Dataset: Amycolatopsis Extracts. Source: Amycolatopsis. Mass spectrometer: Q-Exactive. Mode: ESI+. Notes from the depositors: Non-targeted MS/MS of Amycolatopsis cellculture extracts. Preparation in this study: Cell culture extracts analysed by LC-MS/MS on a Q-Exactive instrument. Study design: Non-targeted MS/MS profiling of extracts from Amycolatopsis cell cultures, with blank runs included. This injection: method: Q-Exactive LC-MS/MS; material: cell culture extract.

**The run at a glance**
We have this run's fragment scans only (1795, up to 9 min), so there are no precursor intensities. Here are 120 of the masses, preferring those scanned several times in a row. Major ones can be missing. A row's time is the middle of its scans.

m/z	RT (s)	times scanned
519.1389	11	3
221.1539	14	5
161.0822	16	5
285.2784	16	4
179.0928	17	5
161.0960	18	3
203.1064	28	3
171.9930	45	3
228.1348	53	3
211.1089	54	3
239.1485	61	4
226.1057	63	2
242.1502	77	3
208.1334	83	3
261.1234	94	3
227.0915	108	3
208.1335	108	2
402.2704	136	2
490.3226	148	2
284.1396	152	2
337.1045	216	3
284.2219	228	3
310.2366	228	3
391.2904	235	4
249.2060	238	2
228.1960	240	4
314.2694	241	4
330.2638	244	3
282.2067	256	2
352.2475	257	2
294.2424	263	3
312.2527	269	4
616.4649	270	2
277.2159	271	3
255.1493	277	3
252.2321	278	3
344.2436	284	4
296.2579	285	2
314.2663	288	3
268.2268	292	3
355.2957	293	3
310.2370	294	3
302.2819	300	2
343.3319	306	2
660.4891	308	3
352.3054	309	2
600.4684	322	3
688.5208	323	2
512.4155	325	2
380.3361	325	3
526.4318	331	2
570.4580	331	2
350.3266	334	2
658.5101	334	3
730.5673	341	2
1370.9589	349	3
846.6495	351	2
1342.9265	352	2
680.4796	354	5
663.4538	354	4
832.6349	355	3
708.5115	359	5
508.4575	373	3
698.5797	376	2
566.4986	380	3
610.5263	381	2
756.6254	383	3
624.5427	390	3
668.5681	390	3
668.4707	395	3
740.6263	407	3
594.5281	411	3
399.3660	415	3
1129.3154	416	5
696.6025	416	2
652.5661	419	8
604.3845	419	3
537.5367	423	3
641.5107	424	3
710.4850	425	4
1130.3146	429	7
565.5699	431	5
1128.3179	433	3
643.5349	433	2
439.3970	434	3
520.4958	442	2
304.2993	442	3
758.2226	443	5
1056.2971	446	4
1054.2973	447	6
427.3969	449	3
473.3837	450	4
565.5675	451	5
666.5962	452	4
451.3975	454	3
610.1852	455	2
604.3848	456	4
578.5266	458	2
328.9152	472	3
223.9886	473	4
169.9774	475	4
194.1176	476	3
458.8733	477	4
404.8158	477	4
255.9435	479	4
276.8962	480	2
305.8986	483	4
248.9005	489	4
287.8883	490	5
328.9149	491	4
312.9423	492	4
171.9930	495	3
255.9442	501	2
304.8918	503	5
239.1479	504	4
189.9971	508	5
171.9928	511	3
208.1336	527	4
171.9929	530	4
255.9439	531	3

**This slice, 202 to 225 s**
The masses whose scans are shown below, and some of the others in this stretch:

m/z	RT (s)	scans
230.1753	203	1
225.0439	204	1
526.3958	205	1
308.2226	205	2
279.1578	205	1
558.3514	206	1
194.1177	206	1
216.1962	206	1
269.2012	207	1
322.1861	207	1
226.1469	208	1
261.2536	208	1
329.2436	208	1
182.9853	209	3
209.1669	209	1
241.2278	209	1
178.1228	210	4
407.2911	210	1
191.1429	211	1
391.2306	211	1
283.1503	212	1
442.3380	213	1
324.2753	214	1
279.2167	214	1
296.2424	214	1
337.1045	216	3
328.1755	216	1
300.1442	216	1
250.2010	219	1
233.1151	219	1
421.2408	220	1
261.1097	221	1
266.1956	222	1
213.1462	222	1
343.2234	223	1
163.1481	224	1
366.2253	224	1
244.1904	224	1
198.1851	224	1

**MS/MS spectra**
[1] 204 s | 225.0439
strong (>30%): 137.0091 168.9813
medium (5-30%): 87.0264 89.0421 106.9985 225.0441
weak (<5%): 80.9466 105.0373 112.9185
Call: Tentative composition C8H17OS3+. Estimated probability 0.68.
Chance of each structure for C8H16OS3 [M+H]+:
  CC1(C)CS(=O)CC(C)(C)SS1 (in silico) 0.08
  Foetisulfide A, CCC(C)SSCC=C[S+](C)[O-] 0.05
  CC1(C)CS(=O)C(C)(C)CSS1 (in silico) 0.04
  CC1(C)CSSCC(C)(C)S1=O (in silico) 0.03
  other 0.80
Assigned peaks:
  87.0264: C4H7S+ (C4H10OS2 lost)
  89.0421: C4H9S+ (C4H8OS2 lost)
  105.0373: C4H9OS+ (C4H8S2 lost)
  106.9985: C3H7S2+ (C5H10OS lost)
  137.0091: C4H9OS2+ (C4H8S lost)
  168.9813: C4H9OS3+ (C4H8 lost)
  225.0441: C8H17OS3+ (precursor)

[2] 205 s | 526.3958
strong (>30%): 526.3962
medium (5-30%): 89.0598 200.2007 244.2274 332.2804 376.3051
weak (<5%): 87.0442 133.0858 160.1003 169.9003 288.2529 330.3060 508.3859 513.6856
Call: Precursor loses H2O to 508.3859. Ranked ion formulas (unconfirmed): C26H56NO9+, score 0.83. Top candidate: [M+H]+ of C26H55NO9. Under C26H56NO9+: fragment formulas: 508.3859 C26H54NO8+, 376.3051 C20H42NO5+, 332.2804 C18H38NO4+, 288.2529 C16H34NO3+, 244.2274 C14H30NO2+, 200.2007 C12H26NO+, 133.0858 C6H13O3+, 89.0598 C4H9O2+, 87.0442 C4H7O2+.

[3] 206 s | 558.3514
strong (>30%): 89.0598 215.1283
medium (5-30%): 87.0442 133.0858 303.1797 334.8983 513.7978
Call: Ion C25H52NO12+, likely [M+NH4]+ of C25H48O12; structure open. Estimated probability 0.83.
Assigned peaks:
  87.0442: C4H7O2+
  89.0598: C4H9O2+
  133.0858: C6H13O3+
  215.1283: C11H19O4+
  303.1797: C15H27O6+

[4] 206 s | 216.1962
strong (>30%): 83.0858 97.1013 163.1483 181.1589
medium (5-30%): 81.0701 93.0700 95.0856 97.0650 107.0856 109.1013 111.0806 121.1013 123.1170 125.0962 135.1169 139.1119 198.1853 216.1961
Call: Composition C12H26NO2+; not identified further. Estimated probability 1.00.
Assigned peaks:
  81.0701: C6H9+
  83.0858: C6H11+ (C6H15NO2 lost)
  93.0700: C7H9+
  95.0856: C7H11+
  97.0650: C6H9O+
  97.1013: C7H13+ (C5H13NO2 lost)
  107.0856: C8H11+
  109.1013: C8H13+
  111.0806: C7H11O+
  121.1013: C9H13+
  123.1170: C9H15+
  135.1169: C10H15+
  139.1119: C9H15O+
  163.1483: C12H19+ (2 H2O + NH3 lost)
  181.1589: C12H21O+ (H2O + NH3 lost)
  198.1853: C12H24NO+ (H2O lost)
  216.1961: C12H26NO2+ (precursor)

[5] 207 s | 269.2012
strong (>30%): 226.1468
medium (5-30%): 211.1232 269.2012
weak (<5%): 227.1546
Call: Ion C18H25N2+, likely [M+H]+ of C18H24N2; structure open. Estimated probability 1.00.
Chance of each structure for C18H24N2 [M+H]+:
  4-N-phenyl-1-N,4-N-di(propan-2-yl)benzene-1,4-diamine, CC(C)Nc1ccc(N(c2ccccc2)C(C)C)cc1 0.20
  N-propan-2-yl-4-[4-(propan-2-ylamino)phenyl]aniline, CC(C)Nc1ccc(-c2ccc(NC(C)C)cc2)cc1 0.03
  other 0.77
Assigned peaks:
  211.1232: C14H15N2+ (C4H10 lost)
  226.1468: C15H18N2+•
  269.2012: C18H25N2+ (precursor)

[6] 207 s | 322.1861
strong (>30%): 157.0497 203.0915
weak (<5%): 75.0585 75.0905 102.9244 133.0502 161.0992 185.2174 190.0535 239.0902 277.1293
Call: Ion C14H28NO7+, likely [M+NH4]+ of C14H24O7; structure open. Estimated probability 0.87.
Assigned peaks:
  157.0497: C7H9O4+
  203.0915: C9H15O5+ (C5H13NO2 lost)

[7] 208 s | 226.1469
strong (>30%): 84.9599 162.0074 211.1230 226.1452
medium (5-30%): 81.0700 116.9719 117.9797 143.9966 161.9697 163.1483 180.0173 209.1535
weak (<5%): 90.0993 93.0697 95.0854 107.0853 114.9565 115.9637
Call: By mass alone: 163.1483 C12H19+.

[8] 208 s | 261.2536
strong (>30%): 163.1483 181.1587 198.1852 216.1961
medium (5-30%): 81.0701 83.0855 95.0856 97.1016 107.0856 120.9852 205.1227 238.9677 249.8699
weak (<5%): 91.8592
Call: Tentative composition C14H33N2O2+. Estimated probability 0.53.
Assigned peaks:
  81.0701: C6H9+
  83.0855: C6H11+
  95.0856: C7H11+
  97.1016: C7H13+
  107.0856: C8H11+
  198.1852: C12H24NO+
  216.1961: C12H26NO2+ (C2H7N lost)

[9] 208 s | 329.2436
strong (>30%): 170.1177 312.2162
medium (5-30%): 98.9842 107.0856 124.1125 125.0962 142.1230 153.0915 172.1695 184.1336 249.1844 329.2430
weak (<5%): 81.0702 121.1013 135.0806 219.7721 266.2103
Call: Composition C17H33N2O4+; not identified further. Estimated probability 0.94.
Assigned peaks:
  81.0702: C6H9+
  107.0856: C8H11+
  121.1013: C9H13+
  124.1125: C8H14N+
  125.0962: C8H13O+
  135.0806: C9H11O+
  142.1230: C8H16NO+ (C9H17NO3 lost)
  153.0915: C9H13O2+ (C8H20N2O2 lost)
  170.1177: C9H16NO2+ (C8H17NO2 lost)
  172.1695: C10H22NO+ (C7H11NO3 lost)
  184.1336: C10H18NO2+ (C7H15NO2 lost)
  249.1844: C16H25O2+
  312.2162: C17H30NO4+ (NH3 lost)
  329.2430: C17H33N2O4+ (precursor)

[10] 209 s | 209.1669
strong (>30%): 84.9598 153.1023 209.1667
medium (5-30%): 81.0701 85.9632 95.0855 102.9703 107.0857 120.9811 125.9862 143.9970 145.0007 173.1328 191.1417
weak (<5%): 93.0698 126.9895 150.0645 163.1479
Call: By mass alone: 153.1023 C8H13N2O+, 107.0857 C8H11+, 81.0701 C6H9+.

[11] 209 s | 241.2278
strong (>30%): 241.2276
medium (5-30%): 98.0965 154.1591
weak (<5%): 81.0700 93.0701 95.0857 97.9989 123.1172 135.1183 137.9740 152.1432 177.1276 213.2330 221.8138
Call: Ion C14H29N2O+, likely [M+H]+ of C14H28N2O; structure open. Estimated probability 0.93.
Chance of each structure for C14H28N2O [M+H]+:
  4-[(1-butylpiperidin-4-yl)methyl]morpholine, CCCCN1CCC(CN2CCOCC2)CC1 0.08
  4-[[1-(2-methylpropyl)piperidin-4-yl]methyl]morpholine, CC(C)CN1CCC(CN2CCOCC2)CC1 0.04
  other 0.88
Assigned peaks:
  98.0965: C6H12N+ (C8H17NO lost)
  152.1432: C10H18N+ (C4H11NO lost)
  154.1591: C10H20N+ (C4H9NO lost)
  241.2276: C14H29N2O+ (precursor)

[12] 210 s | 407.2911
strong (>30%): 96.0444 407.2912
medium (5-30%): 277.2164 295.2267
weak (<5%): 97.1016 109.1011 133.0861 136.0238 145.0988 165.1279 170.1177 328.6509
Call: Tentative composition C23H39N2O4+. Estimated probability 0.54.
Chance of each structure for C23H38N2O4 [M+H]+:
  CC(C)CC(N)C(O)(CC1C=C(OC2CC3CC(C2C)C3(C)C)C=CN1)C(=O)O 0.20
  other 0.80
Assigned peaks:
  96.0444: C5H6NO+
  109.1011: C8H13+
  165.1279: C11H17O+
  170.1177: C9H16NO2+
  277.2164: C18H29O2+ (C5H10N2O2 lost)
  295.2267: C18H31O3+ (C5H8N2O lost)
  407.2912: C23H39N2O4+ (precursor)

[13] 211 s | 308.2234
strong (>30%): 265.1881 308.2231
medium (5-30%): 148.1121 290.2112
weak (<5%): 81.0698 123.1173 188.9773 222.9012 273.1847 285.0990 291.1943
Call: Tentative composition C18H30NO3+. A better scan would help confirm this.

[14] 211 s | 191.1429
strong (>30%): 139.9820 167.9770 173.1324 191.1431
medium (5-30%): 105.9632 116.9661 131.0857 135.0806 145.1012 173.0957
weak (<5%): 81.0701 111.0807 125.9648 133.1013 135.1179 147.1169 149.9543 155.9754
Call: Tentative composition C13H19O+.

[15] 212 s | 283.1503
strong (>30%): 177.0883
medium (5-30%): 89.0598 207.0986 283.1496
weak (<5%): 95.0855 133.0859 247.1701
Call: By mass alone: 89.0598 C4H9O2+. Often a marker: 89.0598 (polyethylene glycol unit); isomers are possible.

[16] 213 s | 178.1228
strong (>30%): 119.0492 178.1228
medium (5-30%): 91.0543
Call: Composition C11H16NO+; not identified further. Estimated probability 1.00.
Chance of each structure for C11H16NO [M]+:
  trimethyl(phenacyl)azanium, C[N+](C)(C)CC(=O)c1ccccc1 0.28
  (2-formylphenyl)methyl-trimethylazanium, C[N+](C)(C)Cc1ccccc1C=O 0.18
  [(E)-2-(4-hydroxyphenyl)ethenyl]-trimethylazanium, C[N+](C)(C)C=Cc1ccc(O)cc1 0.13
  trimethyl-(4-methylbenzoyl)azanium, Cc1ccc(C(=O)[N+](C)(C)C)cc1 0.05
  other 0.36
Assigned peaks:
  91.0543: C7H7+ (C4H9NO lost)
  119.0492: C8H7O+ (C3H9N lost)
  178.1228: C11H16NO+ (precursor)

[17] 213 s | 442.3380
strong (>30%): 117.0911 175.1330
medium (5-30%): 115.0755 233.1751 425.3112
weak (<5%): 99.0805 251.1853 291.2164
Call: Likely PPG (7), CC(O)COC(C)COC(C)COC(C)COC(C)COC(C)COC(C)CO (C21H44O8, [M+NH4]+). Estimated probability 0.76. Class: Organooxygen compounds.
Chance of each structure for C21H44O8 [M+NH4]+:
  PPG (7), CC(O)COC(C)COC(C)COC(C)COC(C)COC(C)COC(C)CO 0.76
  CC(O)COCC(C)OCC(C)OCC(C)OCC(C)OCC(C)OCC(C)O 0.04
  other 0.20
Assigned peaks:
  115.0755: C6H11O2+
  117.0911: C6H13O2+
  175.1330: C9H19O3+
  233.1751: C12H25O4+
  251.1853: C12H27O5+ (C9H21NO3 lost)
  425.3112: C21H45O8+ (NH3 lost)

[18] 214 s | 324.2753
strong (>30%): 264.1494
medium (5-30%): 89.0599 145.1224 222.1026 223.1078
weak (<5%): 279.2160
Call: By mass alone: 89.0599 C4H9O2+.

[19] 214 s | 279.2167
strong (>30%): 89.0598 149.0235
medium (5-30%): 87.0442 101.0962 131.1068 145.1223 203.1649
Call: Ion C14H31O5+, likely [M+H]+ of C14H30O5; structure open. Estimated probability 0.99. Class: Organooxygen compounds.
Chance of each structure for C14H30O5 [M+H]+:
  CCCCOCCOCCOCC(C)OCC(C)O (in silico) 0.10
  CCCCOCCOCCOCCCOCCCO (in silico) 0.04
  other 0.86
Assigned peaks:
  87.0442: C4H7O2+
  89.0598: C4H9O2+ (C10H22O3 lost)
  101.0962: C6H13O+ (C8H18O4 lost)
  131.1068: C7H15O2+ (C7H16O3 lost)
  145.1223: C8H17O2+ (C6H14O3 lost)
  203.1649: C11H23O3+ (C3H8O2 lost)

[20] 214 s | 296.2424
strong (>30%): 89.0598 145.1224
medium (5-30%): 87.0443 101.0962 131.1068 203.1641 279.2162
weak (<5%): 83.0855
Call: Elutes with scan 19, and the two masses fit one molecule, C14H30O5, as [M+H]+ there and [M+NH4]+ here. That would make the ion C14H34NO5+.
Assigned peaks:
  87.0443: C4H7O2+
  89.0598: C4H9O2+
  101.0962: C6H13O+
  131.1068: C7H15O2+
  145.1224: C8H17O2+
  203.1641: C11H23O3+
  279.2162: C14H31O5+ (NH3 lost)

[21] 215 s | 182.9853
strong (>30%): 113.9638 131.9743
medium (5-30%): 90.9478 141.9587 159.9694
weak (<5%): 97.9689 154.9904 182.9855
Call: Reads as inorganic or metal-containing ion. Estimated probability 0.80.

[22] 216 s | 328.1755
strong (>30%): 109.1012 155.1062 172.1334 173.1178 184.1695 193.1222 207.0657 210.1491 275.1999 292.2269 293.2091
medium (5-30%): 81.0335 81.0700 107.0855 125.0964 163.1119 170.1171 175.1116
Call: Tentative composition C16H26NO6+. Estimated probability 0.69.
Assigned peaks:
  81.0335: C5H5O+
  81.0700: C6H9+
  107.0855: C8H11+
  109.1012: C8H13+
  125.0964: C8H13O+
  155.1062: C9H15O2+ (C7H11NO4 lost)
  163.1119: C11H15O+ (C5H11NO5 lost)
  170.1171: C9H16NO2+ (C7H10O4 lost)
  172.1334: C9H18NO2+ (C7H8O4 lost)
  173.1178: C9H17O3+ (C7H9NO3 lost)
  175.1116: C12H15O+ (C4H11NO5 lost)
  184.1695: C11H22NO+ (C5H4O5 lost)
  193.1222: C12H17O2+ (C4H9NO4 lost)
  210.1491: C12H20NO2+ (C4H6O4 lost)

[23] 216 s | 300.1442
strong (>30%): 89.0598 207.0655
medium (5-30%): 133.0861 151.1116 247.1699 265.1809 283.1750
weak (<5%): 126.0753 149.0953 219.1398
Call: Composition C14H22NO6+; not identified further. Estimated probability 0.97.
Chance of each structure for C14H18O6 [M+NH4]+:
  Bis(2-methoxyethyl) phthalate, COCCOC(=O)c1ccccc1C(=O)OCCOC 0.29
  other 0.71
Assigned peaks:
  89.0598: C4H9O2+
  133.0861: C6H13O3+ (C8H9NO3 lost)
  149.0953: C10H13O+ (C4H9NO5 lost)
  151.1116: C10H15O+ (C4H7NO5 lost)
  207.0655: C11H11O4+

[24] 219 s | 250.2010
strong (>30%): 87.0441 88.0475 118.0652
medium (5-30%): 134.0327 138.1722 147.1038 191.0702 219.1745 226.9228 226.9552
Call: Unassigned.

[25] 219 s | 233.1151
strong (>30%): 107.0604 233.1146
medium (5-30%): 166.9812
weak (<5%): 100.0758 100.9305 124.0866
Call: Tentative composition C10H13N6O+. Possibly formed in the source. Estimated probability 0.88.
Assigned peaks:
  100.0758: C5H10NO+ (C5H3N5 lost)
  107.0604: C6H7N2+ (C4H6N4O lost)
  124.0866: C6H10N3+ (C4H3N3O lost)
  233.1146: C10H13N6O+ (precursor)

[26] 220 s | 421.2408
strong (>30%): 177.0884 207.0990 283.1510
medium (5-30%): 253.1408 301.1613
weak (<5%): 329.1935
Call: Likely COCOCN(COC)c1nc(N(COC)COC)nc(N(COC)COC)n1 (C16H32N6O7, [M+H]+). Estimated probability 0.76. Class: Organonitrogen compounds.
Chance of each structure for C16H32N6O7 [M+H]+:
  COCOCN(COC)c1nc(N(COC)COC)nc(N(COC)COC)n1 0.76
  other 0.24
Assigned peaks:
  177.0884: C7H9N6+
  207.0990: C8H11N6O+
  283.1510: C10H23N2O7+ (C6H10N4 lost)
  301.1613: C11H21N6O4+ (C5H12O3 lost)

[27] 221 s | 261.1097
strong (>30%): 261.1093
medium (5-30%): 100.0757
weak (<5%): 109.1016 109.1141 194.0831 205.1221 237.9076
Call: Tentative composition C13H18NaO4+. Another ion of the same compound would help confirm this.

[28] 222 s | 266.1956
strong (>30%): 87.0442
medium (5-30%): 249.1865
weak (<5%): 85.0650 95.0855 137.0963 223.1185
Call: Ranked ion formulas (unconfirmed): C12H28NO5+, score 0.37.

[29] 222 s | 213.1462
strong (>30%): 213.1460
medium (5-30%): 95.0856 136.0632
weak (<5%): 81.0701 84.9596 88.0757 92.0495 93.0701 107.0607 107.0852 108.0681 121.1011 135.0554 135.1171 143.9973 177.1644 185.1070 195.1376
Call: Composition C10H22NaO3+; not identified further. Another ion of the same compound would help confirm this.

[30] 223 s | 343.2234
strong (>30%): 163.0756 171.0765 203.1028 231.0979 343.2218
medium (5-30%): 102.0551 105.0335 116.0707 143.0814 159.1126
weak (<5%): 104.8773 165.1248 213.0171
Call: Tentative composition C17H31N2O5+. Estimated probability 0.64.
Assigned peaks:
  102.0551: C4H8NO2+
  105.0335: C7H5O+
  116.0707: C5H10NO2+
  143.0814: C6H11N2O2+
  159.1126: C7H15N2O2+ (C10H16O3 lost)
  163.0756: C10H11O2+
  171.0765: C7H11N2O3+ (C10H20O2 lost)
  203.1028: C8H15N2O4+ (C9H16O lost)
  231.0979: C9H15N2O5+ (C8H16 lost)
  343.2218: C17H31N2O5+ (precursor)

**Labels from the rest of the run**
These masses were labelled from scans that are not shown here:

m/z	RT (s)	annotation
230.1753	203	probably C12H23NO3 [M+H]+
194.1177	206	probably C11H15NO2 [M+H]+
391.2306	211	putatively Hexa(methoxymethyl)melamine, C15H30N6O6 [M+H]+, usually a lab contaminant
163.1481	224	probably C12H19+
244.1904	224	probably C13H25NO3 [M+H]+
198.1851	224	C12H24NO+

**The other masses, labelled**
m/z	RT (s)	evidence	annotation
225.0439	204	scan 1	tentatively C8H17OS3+
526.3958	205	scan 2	not assigned
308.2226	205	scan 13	tentatively C18H30NO3+
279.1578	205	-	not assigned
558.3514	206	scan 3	probably C25H48O12 [M+NH4]+
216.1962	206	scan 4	C12H26NO2+
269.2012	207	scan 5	probably C18H24N2 [M+H]+
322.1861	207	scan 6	probably C14H24O7 [M+NH4]+
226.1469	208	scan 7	not assigned
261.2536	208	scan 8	tentatively C14H33N2O2+
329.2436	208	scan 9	C17H33N2O4+
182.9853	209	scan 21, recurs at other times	probably an inorganic or metal-containing ion (perhaps background, or a peak's tail)
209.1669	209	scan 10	not assigned
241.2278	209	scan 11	probably C14H28N2O [M+H]+
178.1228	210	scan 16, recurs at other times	C11H16NO+ (perhaps background, or a peak's tail)
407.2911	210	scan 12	tentatively C23H39N2O4+
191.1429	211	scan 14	tentatively C13H19O+
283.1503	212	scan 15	not assigned
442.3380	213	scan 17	likely PPG (7), C21H44O8 [M+NH4]+, usually a lab contaminant
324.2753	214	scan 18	not assigned
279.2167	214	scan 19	probably C14H30O5 [M+H]+
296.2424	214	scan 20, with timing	probably [M+NH4]+ of the molecule that gives 279.2167 (C14H30O5)
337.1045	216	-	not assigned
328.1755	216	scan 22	tentatively C16H26NO6+
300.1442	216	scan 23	C14H22NO6+
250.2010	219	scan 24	not assigned
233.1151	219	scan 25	tentatively C10H13N6O+
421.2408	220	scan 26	likely COCOCN(COC)c1nc(N(COC)COC)nc(N(COC)COC)n1, C16H32N6O7 [M+H]+, usually a lab contaminant
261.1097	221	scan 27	tentatively C13H18NaO4+
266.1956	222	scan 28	not assigned
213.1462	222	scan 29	probably C10H22NaO3+
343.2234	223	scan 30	tentatively C17H31N2O5+
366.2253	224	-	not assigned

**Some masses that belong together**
- At 214 s, 2 masses probably come from one molecule, C14H30O5: 279.2167 [M+H]+ and 296.2424 [M+NH4]+.